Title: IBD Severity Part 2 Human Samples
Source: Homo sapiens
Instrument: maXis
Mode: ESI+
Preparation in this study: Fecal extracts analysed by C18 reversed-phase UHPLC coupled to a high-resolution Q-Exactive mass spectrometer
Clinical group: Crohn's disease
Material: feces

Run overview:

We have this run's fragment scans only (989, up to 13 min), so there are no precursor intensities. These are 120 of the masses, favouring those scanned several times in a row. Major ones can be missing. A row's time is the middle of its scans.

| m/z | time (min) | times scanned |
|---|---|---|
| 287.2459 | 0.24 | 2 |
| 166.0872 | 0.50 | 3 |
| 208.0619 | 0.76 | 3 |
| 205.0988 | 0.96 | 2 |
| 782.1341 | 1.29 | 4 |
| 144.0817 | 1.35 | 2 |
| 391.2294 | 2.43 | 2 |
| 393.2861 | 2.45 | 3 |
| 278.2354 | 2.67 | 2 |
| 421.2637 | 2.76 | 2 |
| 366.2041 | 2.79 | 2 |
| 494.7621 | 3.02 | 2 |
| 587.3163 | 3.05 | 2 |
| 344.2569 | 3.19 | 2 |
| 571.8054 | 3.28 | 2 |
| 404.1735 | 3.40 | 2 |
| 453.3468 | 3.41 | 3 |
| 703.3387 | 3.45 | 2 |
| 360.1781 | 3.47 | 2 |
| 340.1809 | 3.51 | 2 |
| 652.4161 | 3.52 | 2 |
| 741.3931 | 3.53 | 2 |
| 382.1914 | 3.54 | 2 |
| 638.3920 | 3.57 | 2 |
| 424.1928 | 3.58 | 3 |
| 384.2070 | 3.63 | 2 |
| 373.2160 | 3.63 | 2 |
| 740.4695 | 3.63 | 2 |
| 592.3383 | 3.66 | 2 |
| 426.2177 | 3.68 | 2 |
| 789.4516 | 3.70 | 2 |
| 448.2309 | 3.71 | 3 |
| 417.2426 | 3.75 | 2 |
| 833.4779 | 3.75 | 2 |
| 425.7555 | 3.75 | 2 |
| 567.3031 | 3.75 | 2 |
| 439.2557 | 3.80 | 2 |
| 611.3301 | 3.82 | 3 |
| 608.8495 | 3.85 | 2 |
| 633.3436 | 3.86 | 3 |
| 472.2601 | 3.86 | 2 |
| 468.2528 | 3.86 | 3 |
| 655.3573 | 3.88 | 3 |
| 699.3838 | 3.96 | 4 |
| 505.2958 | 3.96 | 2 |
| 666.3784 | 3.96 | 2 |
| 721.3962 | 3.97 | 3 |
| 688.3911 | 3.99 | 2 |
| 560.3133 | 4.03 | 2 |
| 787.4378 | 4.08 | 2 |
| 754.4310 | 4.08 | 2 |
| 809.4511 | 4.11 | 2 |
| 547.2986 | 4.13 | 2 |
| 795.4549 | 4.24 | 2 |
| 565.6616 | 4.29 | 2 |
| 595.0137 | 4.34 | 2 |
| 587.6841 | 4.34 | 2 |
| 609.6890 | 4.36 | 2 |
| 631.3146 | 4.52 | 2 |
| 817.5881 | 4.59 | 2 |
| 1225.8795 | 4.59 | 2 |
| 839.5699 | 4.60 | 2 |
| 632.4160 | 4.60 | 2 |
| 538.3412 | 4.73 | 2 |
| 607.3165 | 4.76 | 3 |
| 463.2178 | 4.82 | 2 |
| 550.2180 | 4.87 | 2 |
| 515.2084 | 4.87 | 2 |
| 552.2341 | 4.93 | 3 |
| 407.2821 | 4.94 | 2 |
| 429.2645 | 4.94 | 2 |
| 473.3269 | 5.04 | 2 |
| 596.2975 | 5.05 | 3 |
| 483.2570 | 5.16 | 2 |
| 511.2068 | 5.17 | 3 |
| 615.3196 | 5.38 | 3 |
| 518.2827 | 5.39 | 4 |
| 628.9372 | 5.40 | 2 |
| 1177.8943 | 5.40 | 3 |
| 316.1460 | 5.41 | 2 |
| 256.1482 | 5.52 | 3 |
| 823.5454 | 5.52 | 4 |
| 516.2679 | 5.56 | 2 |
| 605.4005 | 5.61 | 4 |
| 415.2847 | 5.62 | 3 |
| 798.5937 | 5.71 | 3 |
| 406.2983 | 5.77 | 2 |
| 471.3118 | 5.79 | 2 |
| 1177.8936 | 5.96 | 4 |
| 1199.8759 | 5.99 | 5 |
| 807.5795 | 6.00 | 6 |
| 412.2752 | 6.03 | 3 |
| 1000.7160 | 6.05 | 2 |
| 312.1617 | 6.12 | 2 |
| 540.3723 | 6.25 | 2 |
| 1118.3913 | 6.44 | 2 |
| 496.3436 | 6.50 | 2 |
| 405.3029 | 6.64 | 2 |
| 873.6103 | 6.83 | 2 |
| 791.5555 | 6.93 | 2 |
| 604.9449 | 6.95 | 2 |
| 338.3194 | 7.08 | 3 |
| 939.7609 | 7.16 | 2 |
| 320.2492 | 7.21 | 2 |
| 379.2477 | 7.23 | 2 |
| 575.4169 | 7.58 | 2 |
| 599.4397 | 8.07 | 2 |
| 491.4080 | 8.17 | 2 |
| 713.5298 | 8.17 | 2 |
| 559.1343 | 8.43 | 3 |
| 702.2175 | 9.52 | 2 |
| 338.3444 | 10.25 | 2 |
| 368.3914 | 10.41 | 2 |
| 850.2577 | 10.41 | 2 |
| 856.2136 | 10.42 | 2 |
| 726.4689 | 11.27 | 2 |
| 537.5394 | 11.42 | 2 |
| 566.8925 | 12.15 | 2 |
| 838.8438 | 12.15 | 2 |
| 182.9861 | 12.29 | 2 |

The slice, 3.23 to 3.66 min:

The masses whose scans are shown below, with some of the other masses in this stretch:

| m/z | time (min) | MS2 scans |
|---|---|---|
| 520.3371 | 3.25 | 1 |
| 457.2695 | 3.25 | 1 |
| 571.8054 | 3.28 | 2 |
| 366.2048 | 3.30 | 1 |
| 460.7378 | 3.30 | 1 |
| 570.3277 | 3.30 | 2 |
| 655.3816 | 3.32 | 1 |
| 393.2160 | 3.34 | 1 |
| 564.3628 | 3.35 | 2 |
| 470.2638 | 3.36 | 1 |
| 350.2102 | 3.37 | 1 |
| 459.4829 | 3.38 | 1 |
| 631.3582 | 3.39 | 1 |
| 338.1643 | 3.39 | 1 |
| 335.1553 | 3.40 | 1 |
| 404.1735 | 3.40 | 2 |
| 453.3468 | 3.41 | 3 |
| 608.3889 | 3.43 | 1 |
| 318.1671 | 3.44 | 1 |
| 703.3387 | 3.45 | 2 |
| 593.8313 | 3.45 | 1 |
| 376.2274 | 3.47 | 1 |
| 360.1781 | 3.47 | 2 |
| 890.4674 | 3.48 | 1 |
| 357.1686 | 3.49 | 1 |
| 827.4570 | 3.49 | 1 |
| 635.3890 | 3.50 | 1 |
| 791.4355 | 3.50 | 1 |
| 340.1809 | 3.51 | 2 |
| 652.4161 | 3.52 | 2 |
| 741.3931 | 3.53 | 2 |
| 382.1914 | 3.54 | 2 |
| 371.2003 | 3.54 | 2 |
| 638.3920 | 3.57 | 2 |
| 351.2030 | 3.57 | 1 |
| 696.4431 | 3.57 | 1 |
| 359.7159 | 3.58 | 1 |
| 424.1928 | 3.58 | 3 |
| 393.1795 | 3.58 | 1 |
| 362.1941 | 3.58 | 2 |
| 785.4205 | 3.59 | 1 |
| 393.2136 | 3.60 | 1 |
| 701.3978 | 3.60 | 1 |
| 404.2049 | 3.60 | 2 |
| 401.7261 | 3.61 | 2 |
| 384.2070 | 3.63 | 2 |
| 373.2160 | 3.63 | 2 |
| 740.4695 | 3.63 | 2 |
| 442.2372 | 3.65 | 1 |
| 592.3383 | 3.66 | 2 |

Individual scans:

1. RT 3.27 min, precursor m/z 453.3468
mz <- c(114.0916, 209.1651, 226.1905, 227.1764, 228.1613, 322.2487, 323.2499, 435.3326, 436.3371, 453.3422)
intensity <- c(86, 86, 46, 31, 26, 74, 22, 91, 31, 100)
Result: The ion is C24H45N4O4+.
Assigned peaks: 114.0916 C6H12NO+ | 209.1651 C12H21N2O+ | 226.1905 C12H24N3O+ | 228.1613 C15H20N2+• | 322.2487 C18H32N3O2+ | 435.3326 C24H43N4O3+ (loss of H2O) | 453.3422 C24H45N4O4+ precursor

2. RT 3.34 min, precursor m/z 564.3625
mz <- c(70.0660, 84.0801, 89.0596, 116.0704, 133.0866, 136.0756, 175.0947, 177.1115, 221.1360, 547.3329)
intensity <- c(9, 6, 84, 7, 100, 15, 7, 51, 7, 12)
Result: [M+NH4]+ of C24H50O13, probably dodecaethylene glycol, OCCOCCOCCOCCOCCOCCOCCOCCOCCOCCOCCOCCO.
Assigned peaks: 89.0596 C4H9O2+ (piece *CCOCCO) | 133.0866 C6H13O3+ (piece *CCOCCOCCO) | 177.1115 C8H17O4+ (piece *CCOCCOCCOCCO) | 547.3329 C24H51O13+ (loss of NH3)
Structure candidates for C24H50O13 [M+NH4]+, most likely first: dodecaethylene glycol, OCCOCCOCCOCCOCCOCCOCCOCCOCCOCCOCCOCCO 81% | COC(COCCOCCOCCOCCOCCOCCOCCOCCOCCOCCO)OC 6% | OCCOCCOCCOCCOCCOCCCCOCCOCCOCCOCCOCCOO 4% | none of these 9%

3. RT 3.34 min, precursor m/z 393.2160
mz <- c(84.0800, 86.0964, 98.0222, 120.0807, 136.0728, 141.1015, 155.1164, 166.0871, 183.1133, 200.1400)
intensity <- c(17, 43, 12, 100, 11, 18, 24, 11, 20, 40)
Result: [M+H]+ of C19H28N4O5; a weak lead is Leu-Asn-Phe, CC(C)CC(N)C(=O)NC(CC(N)=O)C(=O)NC(Cc1ccccc1)C(=O)O or something close to it.
Assigned peaks: 84.0800 C5H10N+ | 86.0964 C5H12N+ | 120.0807 C8H10N+ | 141.1015 C7H13N2O+ | 183.1133 C9H15N2O2+

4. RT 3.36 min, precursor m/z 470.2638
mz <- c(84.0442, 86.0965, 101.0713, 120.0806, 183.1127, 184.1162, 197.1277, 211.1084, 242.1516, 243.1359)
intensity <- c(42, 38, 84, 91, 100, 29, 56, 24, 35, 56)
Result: C21H36N5O7+; most likely C21H35N5O7 as [M+H]+. No structure assigned.
Assigned peaks: 84.0442 C4H6NO+ | 86.0965 C5H12N+ | 101.0713 C4H9N2O+ | 120.0806 C8H10N+ | 183.1127 C9H15N2O2+ | 197.1277 C10H17N2O2+ | 211.1084 C10H15N2O3+ | 243.1359 C14H17N3O+•

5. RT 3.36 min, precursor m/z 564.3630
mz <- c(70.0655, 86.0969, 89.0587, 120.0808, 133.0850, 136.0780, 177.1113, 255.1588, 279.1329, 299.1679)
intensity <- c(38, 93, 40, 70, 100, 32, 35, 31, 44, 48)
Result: The ion is C24H54NO13+. This scan alone may not settle the call.

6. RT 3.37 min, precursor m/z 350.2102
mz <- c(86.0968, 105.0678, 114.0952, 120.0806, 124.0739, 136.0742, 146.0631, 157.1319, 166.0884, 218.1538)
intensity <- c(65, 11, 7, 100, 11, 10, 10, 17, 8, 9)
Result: C18H28N3O4+; most likely C18H27N3O4 as [M+H]+. No structure assigned.
Assigned peaks: 86.0968 C5H12N+ | 120.0806 C8H10N+ | 218.1538 C14H20NO+
Structure candidates for C18H27N3O4 [M+H]+, most likely first: Leu-Ala-Phe, CC(C)CC(N)C(=O)NC(C)C(=O)NC(Cc1ccccc1)C(=O)O 13% | Ala-Leu-Phe, CC(C)CC(NC(=O)C(C)N)C(=O)NC(Cc1ccccc1)C(=O)O 11% | Ala-Phe-Leu, CC(C)CC(NC(=O)C(Cc1ccccc1)NC(=O)C(C)N)C(=O)O 8% | Ala-Phe-Ile, CCC(C)C(NC(=O)C(Cc1ccccc1)NC(=O)C(C)N)C(=O)O 3% | none of these 65%

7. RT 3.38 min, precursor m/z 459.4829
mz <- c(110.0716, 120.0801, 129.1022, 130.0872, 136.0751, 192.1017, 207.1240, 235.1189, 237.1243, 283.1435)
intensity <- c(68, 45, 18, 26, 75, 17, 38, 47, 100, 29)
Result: Fragments with one fitting formula: 136.0751 C8H10NO+, 129.1022 C6H13N2O+, 120.0801 C8H10N+. Formula: undetermined. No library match.

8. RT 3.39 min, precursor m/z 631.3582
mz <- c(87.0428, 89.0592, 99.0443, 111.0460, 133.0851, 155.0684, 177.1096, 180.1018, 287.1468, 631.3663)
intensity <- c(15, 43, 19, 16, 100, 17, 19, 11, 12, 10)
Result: Best ion formula, uncertain: C28H55O15+.
Assigned peaks: 89.0592 C4H9O2+ | 99.0443 C5H7O2+ | 133.0851 C6H13O3+

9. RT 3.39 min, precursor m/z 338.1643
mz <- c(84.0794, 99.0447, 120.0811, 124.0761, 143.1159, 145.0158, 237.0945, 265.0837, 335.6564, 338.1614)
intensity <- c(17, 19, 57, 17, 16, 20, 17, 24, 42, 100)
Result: Fragments with one fitting formula: 124.0761 C7H10NO+, 120.0811 C8H10N+. Formula: undetermined. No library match.

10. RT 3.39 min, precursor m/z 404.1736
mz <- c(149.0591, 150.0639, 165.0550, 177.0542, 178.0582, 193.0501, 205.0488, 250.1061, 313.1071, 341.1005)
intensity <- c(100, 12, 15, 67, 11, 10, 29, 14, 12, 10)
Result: The ion is C21H26NO7+.
Assigned peaks: 149.0591 C9H9O2+ | 165.0550 C9H9O3+ | 177.0542 C10H9O3+ | 193.0501 C10H9O4+ | 205.0488 C11H9O4+ | 250.1061 C13H16NO4+ | 313.1071 C18H17O5+ (loss of C3H9NO2) | 341.1005 C19H17O6+

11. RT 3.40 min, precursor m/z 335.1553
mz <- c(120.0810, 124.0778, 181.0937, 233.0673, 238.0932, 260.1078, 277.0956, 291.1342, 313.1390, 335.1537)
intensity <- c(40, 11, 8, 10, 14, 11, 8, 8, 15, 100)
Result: Fragments with one fitting formula: 120.0810 C8H10N+. Formula: undetermined. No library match.

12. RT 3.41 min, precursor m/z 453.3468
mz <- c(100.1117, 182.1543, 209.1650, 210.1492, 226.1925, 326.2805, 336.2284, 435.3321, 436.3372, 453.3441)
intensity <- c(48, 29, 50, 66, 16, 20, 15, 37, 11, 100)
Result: The ion is C24H45N4O4+.
Assigned peaks: 100.1117 C6H14N+ | 182.1543 C11H20NO+ | 209.1650 C12H21N2O+ | 210.1492 C12H20NO2+ | 326.2805 C18H36N3O2+ | 336.2284 C18H30N3O3+ | 435.3321 C24H43N4O3+ (loss of H2O) | 453.3441 C24H45N4O4+ precursor

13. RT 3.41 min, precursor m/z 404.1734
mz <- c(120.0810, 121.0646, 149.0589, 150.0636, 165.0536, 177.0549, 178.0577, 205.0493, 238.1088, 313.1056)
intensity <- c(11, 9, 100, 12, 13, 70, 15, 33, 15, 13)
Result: The ion is C21H26NO7+.
Assigned peaks: 120.0810 C8H10N+ | 121.0646 C8H9O+ | 149.0589 C9H9O2+ | 165.0536 C9H9O3+ | 177.0549 C10H9O3+ | 205.0493 C11H9O4+ | 313.1056 C18H17O5+ (loss of C3H9NO2)

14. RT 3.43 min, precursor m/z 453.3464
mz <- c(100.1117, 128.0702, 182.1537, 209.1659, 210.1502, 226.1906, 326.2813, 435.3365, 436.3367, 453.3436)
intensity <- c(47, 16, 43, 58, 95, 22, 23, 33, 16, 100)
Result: The ion is C24H45N4O4+.

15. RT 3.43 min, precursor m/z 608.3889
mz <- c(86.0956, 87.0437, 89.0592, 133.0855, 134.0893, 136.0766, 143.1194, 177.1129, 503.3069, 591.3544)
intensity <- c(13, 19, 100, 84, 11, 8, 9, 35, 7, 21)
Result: C26H54O14, seen as [M+NH4]+; assigned to HO-PEG13-OH, OCCOCCOCCOCCOCCOCCOCCOCCOCCOCCOCCOCCOCCO.
Assigned peaks: 87.0437 C4H7O2+ | 89.0592 C4H9O2+ (piece *CCOCCO) | 133.0855 C6H13O3+ (piece *CCOCCOCCO) | 503.3069 C22H47O12+ (piece *OCCOCCOCCOCCOCCOCCOCCOCCOCCOCCOCCO)
Structure candidates for C26H54O14 [M+NH4]+, most likely first: HO-PEG13-OH, OCCOCCOCCOCCOCCOCCOCCOCCOCCOCCOCCOCCOCCO 90% | none of these 10%

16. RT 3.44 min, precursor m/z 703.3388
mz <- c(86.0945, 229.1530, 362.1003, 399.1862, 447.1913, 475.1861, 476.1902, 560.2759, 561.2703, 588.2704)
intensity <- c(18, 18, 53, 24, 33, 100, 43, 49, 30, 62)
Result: Ion C37H42F3N8O3+; neutral C37H41F3N8O3, RDBE 20; structure open.

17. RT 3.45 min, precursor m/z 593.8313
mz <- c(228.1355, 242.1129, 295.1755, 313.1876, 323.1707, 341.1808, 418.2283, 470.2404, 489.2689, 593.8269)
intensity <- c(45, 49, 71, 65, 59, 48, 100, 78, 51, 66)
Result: Formula: undetermined. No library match.

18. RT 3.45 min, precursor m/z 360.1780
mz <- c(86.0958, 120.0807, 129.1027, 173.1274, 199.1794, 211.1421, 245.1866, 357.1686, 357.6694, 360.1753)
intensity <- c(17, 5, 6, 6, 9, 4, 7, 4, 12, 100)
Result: Fragments with one fitting formula: 129.1027 C6H13N2O+, 120.0807 C8H10N+, 86.0958 C5H12N+. Formula: undetermined. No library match.

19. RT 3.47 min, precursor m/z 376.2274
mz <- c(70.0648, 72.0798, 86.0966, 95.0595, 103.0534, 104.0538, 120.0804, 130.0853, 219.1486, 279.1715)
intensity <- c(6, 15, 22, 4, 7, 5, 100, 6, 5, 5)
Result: Best ion formula, uncertain: C20H30N3O4+. This scan alone may not settle the call.
Assigned peaks: 70.0648 C4H8N+ | 72.0798 C4H10N+ | 86.0966 C5H12N+ | 103.0534 C8H7+ | 120.0804 C8H10N+ | 130.0853 C6H12NO2+ | 219.1486 C13H19N2O+

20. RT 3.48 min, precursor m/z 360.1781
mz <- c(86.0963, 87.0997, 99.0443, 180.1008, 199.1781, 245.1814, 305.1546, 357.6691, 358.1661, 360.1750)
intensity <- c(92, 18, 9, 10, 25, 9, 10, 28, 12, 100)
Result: Fragments with one fitting formula: 99.0443 C5H7O2+, 86.0963 C5H12N+. Formula: undetermined. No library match.

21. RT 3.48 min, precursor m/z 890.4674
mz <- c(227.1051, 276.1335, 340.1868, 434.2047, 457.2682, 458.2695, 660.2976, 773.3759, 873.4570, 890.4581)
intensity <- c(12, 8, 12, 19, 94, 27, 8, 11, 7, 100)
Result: C41H64N9O13+; most likely C41H63N9O13 as [M+H]+. No structure assigned. This scan alone may not settle the call.
Assigned peaks: 227.1051 C13H13N3O+• | 276.1335 C14H18N3O3+ | 434.2047 C21H24N9O2+ | 457.2682 C26H37N2O5+ | 660.2976 C30H42N7O10+ | 773.3759 C40H51N7O9+• | 890.4581 C41H64N9O13+ precursor

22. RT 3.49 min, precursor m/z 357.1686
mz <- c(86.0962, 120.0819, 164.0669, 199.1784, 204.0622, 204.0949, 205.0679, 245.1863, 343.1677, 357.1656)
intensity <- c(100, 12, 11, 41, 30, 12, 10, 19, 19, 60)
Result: Fragments with one fitting formula: 86.0962 C5H12N+. Formula: undetermined. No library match.

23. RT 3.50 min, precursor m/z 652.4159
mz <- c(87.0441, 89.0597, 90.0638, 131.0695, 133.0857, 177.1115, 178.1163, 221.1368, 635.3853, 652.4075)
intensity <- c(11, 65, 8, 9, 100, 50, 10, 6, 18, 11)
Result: Level 3: C28H58O15 | [M+NH4]+ | HO-PEG14-OH or isomer | OCCOCCOCCOCCOCCOCCOCCOCCOCCOCCOCCOCCOCCOCCO.
Assigned peaks: 87.0441 C4H7O2+ | 89.0597 C4H9O2+ | 131.0695 C6H11O3+ | 133.0857 C6H13O3+ | 177.1115 C8H17O4+ | 635.3853 C28H59O15+ (loss of NH3) | 652.4075 C28H62NO15+ precursor

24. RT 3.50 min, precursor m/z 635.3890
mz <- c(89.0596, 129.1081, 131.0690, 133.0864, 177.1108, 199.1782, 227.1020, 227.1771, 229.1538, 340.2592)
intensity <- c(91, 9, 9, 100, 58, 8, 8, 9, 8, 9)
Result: Elutes with scan 23, and together they fit one molecule, C28H58O15, as [M+NH4]+ there and [M+H]+ here. [M+H]+ of C28H58O15, probably HO-PEG14-OH, OCCOCCOCCOCCOCCOCCOCCOCCOCCOCCOCCOCCOCCOCCO. This scan alone may not settle the call.
Assigned peaks: 89.0596 C4H9O2+ (piece *CCOCCO) | 133.0864 C6H13O3+ (piece *CCOCCOCCO)
Structure candidates for C28H58O15 [M+H]+, most likely first: HO-PEG14-OH, OCCOCCOCCOCCOCCOCCOCCOCCOCCOCCOCCOCCOCCOCCO 79% | none of these 21%

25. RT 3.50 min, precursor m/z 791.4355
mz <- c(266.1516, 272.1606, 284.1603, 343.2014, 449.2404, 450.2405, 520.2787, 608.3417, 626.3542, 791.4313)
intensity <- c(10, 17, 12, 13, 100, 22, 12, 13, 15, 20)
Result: [M+H]+ of C37H58N8O11; a weak lead is CC(NC(=O)C(NC(=O)C(N)C(C)O)C(C)C)C(=O)NC(C)C(=O)N1CCCC1C(=O)NC(CO)C(=O)NC(C(=O)NC(Cc1ccccc1)C(=O)O)C(C)C or something close to it.
Assigned peaks: 343.2014 C20H27N2O3+ | 450.2405 C14H36N5O11+ | 520.2787 C30H38N3O5+ | 791.4313 C37H59N8O11+ precursor
Structure candidates for C37H58N8O11 [M+H]+, most likely first: CC(NC(=O)C(NC(=O)C(N)C(C)O)C(C)C)C(=O)NC(C)C(=O)N1CCCC1C(=O)NC(CO)C(=O)NC(C(=O)NC(Cc1ccccc1)C(=O)O)C(C)C 39% | none of these 61%

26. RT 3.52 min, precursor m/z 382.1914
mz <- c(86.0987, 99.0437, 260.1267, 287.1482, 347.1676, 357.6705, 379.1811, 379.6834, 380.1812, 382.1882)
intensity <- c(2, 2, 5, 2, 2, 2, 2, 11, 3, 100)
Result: Fragments with one fitting formula: 99.0437 C5H7O2+. Formula: undetermined. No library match.

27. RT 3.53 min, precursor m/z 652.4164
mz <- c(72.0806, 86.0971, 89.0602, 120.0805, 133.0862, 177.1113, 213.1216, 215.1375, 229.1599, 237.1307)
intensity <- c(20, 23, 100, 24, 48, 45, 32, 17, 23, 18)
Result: Appears at about the same time as scan 24, and the two masses fit one molecule, C28H58O15, as [M+H]+ there and [M+NH4]+ here. The ion is then C28H62NO15+.
Assigned peaks: 89.0602 C4H9O2+ | 133.0862 C6H13O3+ | 177.1113 C8H17O4+

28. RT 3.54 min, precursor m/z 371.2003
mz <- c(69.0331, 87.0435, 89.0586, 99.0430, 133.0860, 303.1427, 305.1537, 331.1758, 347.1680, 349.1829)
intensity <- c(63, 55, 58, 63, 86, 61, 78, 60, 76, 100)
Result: Fragments with one fitting formula: 133.0860 C6H13O3+, 87.0435 C4H7O2+, 69.0331 C4H5O+. Formula: undetermined. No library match.

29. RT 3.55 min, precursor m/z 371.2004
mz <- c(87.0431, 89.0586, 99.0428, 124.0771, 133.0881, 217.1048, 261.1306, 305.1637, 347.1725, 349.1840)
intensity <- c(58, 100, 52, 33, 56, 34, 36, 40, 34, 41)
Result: Formula: undetermined. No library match.

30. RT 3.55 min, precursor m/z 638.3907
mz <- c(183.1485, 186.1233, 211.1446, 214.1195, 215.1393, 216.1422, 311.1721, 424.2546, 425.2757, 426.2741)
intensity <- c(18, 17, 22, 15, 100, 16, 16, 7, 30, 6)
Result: C30H52N7O8+; most likely C30H51N7O8 as [M+H]+. No structure assigned. Class: Polypeptides.
Assigned peaks: 183.1485 C10H19N2O+ | 186.1233 C8H16N3O2+ | 211.1446 C11H19N2O2+ | 215.1393 C10H19N2O3+ | 424.2546 C20H34N5O5+ | 425.2757 C21H37N4O5+ | 426.2741 C25H36N3O3+

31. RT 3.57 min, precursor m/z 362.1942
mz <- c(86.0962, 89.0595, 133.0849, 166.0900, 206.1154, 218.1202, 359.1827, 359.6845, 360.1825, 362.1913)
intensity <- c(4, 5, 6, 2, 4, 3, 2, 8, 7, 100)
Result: Fragments with one fitting formula: 89.0595 C4H9O2+, 86.0962 C5H12N+. Formula: undetermined. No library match.

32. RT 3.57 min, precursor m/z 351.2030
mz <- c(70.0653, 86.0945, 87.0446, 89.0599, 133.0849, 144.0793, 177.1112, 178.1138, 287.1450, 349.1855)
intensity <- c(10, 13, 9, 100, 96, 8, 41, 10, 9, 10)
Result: Fragments with one fitting formula: 89.0599 C4H9O2+, 70.0653 C4H8N+. Formula: undetermined. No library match.

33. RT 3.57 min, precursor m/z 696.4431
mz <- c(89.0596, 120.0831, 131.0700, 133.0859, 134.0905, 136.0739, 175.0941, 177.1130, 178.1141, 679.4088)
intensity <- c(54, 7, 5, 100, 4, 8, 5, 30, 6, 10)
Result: [M+NH4]+ of C30H62O16, probably HO-PEG15-OH, OCCOCCOCCOCCOCCOCCOCCOCCOCCOCCOCCOCCOCCOCCOCCO. This scan alone may not settle the call.
Assigned peaks: 89.0596 C4H9O2+ (piece *CCOCCO) | 131.0700 C6H11O3+ | 133.0859 C6H13O3+ (piece *CCOCCOCCO) | 679.4088 C30H63O16+ (loss of NH3)
Structure candidates for C30H62O16 [M+NH4]+, most likely first: HO-PEG15-OH, OCCOCCOCCOCCOCCOCCOCCOCCOCCOCCOCCOCCOCCOCCOCCO 73% | none of these 27%

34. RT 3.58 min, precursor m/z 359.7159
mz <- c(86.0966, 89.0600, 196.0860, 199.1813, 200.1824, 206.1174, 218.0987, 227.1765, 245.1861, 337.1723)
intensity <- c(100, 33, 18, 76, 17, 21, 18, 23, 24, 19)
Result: Fragments with one fitting formula: 89.0600 C4H9O2+, 86.0966 C5H12N+. Formula: undetermined. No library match.

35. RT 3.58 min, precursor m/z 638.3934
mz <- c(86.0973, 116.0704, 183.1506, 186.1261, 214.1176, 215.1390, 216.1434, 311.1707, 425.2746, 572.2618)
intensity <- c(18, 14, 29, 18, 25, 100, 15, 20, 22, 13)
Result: C30H52N7O8+; most likely C30H51N7O8 as [M+H]+. No structure assigned. This scan alone may not settle the call.
Assigned peaks: 116.0704 C5H10NO2+ | 214.1176 C9H16N3O3+ | 215.1390 C10H19N2O3+ | 425.2746 C21H37N4O5+

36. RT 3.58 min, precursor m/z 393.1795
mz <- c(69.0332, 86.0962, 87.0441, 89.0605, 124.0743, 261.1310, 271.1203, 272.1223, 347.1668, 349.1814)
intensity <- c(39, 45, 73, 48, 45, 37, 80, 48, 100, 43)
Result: Fragments with one fitting formula: 87.0441 C4H7O2+, 86.0962 C5H12N+, 69.0332 C4H5O+. Formula: undetermined. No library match.

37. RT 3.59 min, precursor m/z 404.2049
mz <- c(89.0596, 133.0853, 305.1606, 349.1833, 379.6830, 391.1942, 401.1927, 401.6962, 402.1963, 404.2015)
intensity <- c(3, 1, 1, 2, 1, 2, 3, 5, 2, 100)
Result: Fragments with one fitting formula: 89.0596 C4H9O2+. Formula: undetermined. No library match.

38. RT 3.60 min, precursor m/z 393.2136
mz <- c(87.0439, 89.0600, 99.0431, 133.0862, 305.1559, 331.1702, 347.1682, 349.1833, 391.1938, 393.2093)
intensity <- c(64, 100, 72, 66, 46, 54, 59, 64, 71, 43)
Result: Neutral losses: C2H6O to 347.1682. Fragments with one fitting formula: 133.0862 C6H13O3+, 89.0600 C4H9O2+, 87.0439 C4H7O2+. Formula: undetermined. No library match.

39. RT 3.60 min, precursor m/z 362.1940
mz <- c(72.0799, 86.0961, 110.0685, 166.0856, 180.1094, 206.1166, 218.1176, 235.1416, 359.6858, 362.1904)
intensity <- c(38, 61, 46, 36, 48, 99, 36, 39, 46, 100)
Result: Fragments with one fitting formula: 86.0961 C5H12N+. Formula: undetermined. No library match.

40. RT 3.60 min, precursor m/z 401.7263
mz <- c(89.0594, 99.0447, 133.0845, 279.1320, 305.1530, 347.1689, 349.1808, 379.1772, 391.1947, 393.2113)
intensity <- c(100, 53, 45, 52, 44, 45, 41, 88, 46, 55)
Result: Fragments with one fitting formula: 89.0594 C4H9O2+. Formula: undetermined. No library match.

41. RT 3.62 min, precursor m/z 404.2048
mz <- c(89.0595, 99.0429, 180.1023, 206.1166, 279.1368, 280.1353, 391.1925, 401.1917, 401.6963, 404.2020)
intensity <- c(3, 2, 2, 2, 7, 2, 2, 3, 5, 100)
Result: Fragments with one fitting formula: 89.0595 C4H9O2+. Formula: undetermined. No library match.

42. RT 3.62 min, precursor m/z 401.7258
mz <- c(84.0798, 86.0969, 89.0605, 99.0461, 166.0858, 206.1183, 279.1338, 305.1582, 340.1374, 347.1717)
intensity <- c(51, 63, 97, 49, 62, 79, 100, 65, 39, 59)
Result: Fragments with one fitting formula: 86.0969 C5H12N+. Formula: undetermined. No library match.

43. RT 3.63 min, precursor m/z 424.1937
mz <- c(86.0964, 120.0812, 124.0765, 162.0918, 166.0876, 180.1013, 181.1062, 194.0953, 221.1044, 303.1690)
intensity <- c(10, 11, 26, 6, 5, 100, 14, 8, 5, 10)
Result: Fragments with one fitting formula: 120.0812 C8H10N+, 86.0964 C5H12N+. Formula: undetermined. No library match.

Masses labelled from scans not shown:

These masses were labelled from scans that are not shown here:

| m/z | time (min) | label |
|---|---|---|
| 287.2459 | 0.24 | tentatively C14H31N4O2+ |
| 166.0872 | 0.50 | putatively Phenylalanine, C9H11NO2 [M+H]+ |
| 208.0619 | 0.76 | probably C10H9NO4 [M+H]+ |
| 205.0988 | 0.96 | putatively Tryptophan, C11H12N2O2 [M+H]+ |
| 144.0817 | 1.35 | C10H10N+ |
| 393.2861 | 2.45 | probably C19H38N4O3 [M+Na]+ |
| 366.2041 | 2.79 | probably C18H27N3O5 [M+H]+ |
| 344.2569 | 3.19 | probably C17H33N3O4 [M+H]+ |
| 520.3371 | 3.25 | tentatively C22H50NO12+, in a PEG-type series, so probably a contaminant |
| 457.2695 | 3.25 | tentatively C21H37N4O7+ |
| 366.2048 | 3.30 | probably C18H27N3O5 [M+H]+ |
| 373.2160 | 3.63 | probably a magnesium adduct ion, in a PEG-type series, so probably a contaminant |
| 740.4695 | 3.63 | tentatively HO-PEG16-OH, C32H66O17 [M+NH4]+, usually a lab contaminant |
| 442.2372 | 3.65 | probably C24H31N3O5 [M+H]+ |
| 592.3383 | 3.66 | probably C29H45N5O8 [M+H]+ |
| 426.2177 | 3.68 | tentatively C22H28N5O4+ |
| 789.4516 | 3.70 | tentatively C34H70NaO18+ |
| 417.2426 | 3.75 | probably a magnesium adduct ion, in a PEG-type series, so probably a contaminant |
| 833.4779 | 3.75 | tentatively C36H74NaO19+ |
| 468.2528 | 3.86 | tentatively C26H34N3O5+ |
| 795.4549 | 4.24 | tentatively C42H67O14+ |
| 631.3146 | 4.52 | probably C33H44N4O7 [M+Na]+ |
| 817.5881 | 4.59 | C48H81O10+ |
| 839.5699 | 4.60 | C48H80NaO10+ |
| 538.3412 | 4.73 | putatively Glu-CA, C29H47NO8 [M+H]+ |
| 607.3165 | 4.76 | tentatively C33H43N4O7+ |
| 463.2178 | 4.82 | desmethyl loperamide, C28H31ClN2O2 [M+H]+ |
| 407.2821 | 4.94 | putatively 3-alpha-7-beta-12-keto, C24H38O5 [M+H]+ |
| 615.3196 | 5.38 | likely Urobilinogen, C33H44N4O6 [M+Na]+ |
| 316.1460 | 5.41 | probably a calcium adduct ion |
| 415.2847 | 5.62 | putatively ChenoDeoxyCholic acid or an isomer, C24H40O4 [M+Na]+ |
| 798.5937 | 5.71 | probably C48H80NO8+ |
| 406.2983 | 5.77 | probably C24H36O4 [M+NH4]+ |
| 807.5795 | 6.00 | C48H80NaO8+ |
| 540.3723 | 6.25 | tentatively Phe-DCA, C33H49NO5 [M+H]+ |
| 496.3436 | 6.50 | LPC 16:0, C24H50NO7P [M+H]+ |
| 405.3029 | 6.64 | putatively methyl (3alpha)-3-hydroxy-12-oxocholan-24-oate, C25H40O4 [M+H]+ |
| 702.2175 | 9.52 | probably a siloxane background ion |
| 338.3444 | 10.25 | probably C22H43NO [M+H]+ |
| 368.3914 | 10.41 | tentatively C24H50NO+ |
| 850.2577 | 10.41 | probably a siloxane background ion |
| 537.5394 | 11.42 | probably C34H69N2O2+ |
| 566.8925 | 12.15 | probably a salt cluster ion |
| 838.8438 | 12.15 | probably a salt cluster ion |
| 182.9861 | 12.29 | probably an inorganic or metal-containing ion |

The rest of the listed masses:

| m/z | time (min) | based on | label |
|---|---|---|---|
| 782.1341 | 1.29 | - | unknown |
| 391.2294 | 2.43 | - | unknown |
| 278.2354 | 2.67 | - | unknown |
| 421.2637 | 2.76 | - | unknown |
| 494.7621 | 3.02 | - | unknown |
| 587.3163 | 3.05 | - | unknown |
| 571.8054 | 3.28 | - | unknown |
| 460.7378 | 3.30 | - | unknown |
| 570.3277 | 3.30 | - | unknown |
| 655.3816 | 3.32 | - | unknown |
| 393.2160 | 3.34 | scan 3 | tentatively Leu-Asn-Phe or an isomer, C19H28N4O5 [M+H]+ |
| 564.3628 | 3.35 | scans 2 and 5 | likely dodecaethylene glycol, C24H50O13 [M+NH4]+, usually a lab contaminant |
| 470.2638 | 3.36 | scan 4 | probably C21H35N5O7 [M+H]+ |
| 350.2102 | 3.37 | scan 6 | probably C18H27N3O4 [M+H]+ |
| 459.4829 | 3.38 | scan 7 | unknown |
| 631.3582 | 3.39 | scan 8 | tentatively C28H55O15+ |
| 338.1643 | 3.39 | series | likely an ethoxylated polymer, in a series 44.026 Da apart in neutral mass |
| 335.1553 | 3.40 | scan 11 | unknown |
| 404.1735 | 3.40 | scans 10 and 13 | C21H26NO7+ |
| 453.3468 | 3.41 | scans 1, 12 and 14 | C24H45N4O4+ |
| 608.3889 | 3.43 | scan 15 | HO-PEG13-OH, C26H54O14 [M+NH4]+, usually a lab contaminant |
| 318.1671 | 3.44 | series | likely an ethoxylated polymer, in a series 44.026 Da apart in neutral mass |
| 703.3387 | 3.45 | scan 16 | C37H42F3N8O3+ |
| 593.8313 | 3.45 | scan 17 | unknown |
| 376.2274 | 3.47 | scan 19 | tentatively C20H30N3O4+ |
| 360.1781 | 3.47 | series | likely an ethoxylated polymer, in a series 44.026 Da apart in neutral mass |
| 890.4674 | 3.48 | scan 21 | probably C41H63N9O13 [M+H]+ |
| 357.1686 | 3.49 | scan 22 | unknown |
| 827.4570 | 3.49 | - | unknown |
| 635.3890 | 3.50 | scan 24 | likely HO-PEG14-OH, C28H58O15 [M+H]+, usually a lab contaminant |
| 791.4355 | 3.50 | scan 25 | tentatively CC(NC(=O)C(NC(=O)C(N)C(C)O)C(C)C)C(=O)NC(C)C(=O)N1CCCC1C(=O)NC(CO)C(=O)NC(C(=O)NC(Cc1ccccc1)C(=O)O)C(C)C or an isomer, C37H58N8O11 [M+H]+ |
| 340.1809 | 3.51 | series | likely an ethoxylated polymer, in a series 44.026 Da apart in neutral mass |
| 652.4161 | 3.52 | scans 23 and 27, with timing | probably [M+NH4]+ of the molecule that gives 635.3890 (likely HO-PEG14-OH), usually a lab contaminant |
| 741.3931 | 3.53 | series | likely an ethoxylated polymer, in a series 44.026 Da apart in neutral mass |
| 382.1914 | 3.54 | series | likely an ethoxylated polymer, in a series 44.026 Da apart in neutral mass |
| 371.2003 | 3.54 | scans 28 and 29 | unknown |
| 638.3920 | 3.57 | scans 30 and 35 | probably C30H51N7O8 [M+H]+ |
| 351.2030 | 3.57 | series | likely an ethoxylated polymer, in a series 44.026 Da apart in neutral mass |
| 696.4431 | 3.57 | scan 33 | likely HO-PEG15-OH, C30H62O16 [M+NH4]+, usually a lab contaminant |
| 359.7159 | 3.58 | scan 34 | unknown |
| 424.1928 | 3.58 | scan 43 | unknown |
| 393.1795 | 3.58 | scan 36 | unknown |
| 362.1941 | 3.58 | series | likely an ethoxylated polymer, in a series 44.026 Da apart in neutral mass |
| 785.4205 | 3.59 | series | likely an ethoxylated polymer, in a series 44.026 Da apart in neutral mass |
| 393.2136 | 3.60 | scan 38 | unknown |
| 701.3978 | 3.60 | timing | probably [M+Na]+ of the molecule that gives 696.4431 (likely HO-PEG15-OH), usually a lab contaminant |
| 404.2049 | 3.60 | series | likely an ethoxylated polymer, in a series 44.026 Da apart in neutral mass |
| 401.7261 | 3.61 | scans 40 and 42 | unknown |
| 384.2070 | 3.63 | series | likely an ethoxylated polymer, in a series 44.026 Da apart in neutral mass |
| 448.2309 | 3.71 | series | likely an ethoxylated polymer, in a series 44.026 Da apart in neutral mass |
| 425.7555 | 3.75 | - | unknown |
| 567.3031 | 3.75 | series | likely an ethoxylated polymer, in a series 44.026 Da apart in neutral mass |
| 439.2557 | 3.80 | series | likely an ethoxylated polymer, in a series 44.026 Da apart in neutral mass |
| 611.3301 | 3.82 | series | likely an ethoxylated polymer, in a series 44.026 Da apart in neutral mass |
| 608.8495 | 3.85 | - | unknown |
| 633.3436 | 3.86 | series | likely an ethoxylated polymer, in a series 44.026 Da apart in neutral mass |
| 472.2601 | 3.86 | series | likely an ethoxylated polymer, in a series 44.026 Da apart in neutral mass |
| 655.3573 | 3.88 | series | likely an ethoxylated polymer, in a series 44.026 Da apart in neutral mass |
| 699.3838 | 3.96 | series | likely an ethoxylated polymer, in a series 44.026 Da apart in neutral mass |
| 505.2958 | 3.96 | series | likely an ethoxylated polymer, in a series 44.026 Da apart in neutral mass |
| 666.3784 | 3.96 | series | likely an ethoxylated polymer, in a series 44.026 Da apart in neutral mass |
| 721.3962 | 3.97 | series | likely an ethoxylated polymer, in a series 44.026 Da apart in neutral mass |
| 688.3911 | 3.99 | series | likely an ethoxylated polymer, in a series 44.026 Da apart in neutral mass |
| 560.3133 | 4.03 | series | likely an ethoxylated polymer, in a series 44.026 Da apart in neutral mass |
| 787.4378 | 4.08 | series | likely an ethoxylated polymer, in a series 44.026 Da apart in neutral mass |
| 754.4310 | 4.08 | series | likely an ethoxylated polymer, in a series 44.026 Da apart in neutral mass |
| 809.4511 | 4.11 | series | likely an ethoxylated polymer, in a series 44.026 Da apart in neutral mass |
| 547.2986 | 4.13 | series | likely an ethoxylated polymer, in a series 44.026 Da apart in neutral mass |
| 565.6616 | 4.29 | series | likely an ethoxylated polymer, in a series 44.026 Da apart in neutral mass |
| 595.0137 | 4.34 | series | likely an ethoxylated polymer, in a series 44.026 Da apart in neutral mass |
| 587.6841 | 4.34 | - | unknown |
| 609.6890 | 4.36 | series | likely an ethoxylated polymer, in a series 44.026 Da apart in neutral mass |
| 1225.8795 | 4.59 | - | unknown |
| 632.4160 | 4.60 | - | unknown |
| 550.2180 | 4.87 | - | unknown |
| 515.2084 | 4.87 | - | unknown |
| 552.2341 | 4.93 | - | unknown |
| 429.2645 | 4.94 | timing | probably [M+Na]+ of the molecule that gives 407.2821 (putatively 3-alpha-7-beta-12-keto) |
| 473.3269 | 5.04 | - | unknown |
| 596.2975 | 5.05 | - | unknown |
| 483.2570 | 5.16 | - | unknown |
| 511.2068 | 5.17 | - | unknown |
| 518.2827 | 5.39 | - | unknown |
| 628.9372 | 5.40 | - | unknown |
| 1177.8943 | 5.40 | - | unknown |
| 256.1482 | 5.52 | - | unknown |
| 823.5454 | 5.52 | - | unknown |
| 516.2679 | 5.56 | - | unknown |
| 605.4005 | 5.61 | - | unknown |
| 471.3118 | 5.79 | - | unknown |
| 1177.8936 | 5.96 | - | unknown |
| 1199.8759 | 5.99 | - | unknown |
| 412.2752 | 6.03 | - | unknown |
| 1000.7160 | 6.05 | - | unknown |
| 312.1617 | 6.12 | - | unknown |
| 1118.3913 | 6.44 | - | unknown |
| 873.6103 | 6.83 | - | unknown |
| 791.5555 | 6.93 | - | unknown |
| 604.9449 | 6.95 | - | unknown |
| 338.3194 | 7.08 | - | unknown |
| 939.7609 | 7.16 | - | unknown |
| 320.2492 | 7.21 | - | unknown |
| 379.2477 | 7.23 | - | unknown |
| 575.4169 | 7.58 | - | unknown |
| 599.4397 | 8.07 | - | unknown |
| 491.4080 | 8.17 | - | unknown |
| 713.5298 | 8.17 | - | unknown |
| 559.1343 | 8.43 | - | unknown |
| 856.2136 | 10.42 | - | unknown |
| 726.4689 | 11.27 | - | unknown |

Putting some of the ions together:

- At 3.50 min, 2 masses probably come from one molecule, likely HO-PEG14-OH (C28H58O15), usually a lab contaminant: 635.3890 [M+H]+ and 652.4161 [M+NH4]+.
- At 3.57 min, 2 masses probably come from one molecule, likely HO-PEG15-OH (C30H62O16), usually a lab contaminant: 696.4431 [M+NH4]+ and 701.3978 [M+Na]+.
- At 4.94 min, 2 masses probably come from one molecule, putatively 3-alpha-7-beta-12-keto (C24H38O5): 407.2821 [M+H]+ and 429.2645 [M+Na]+.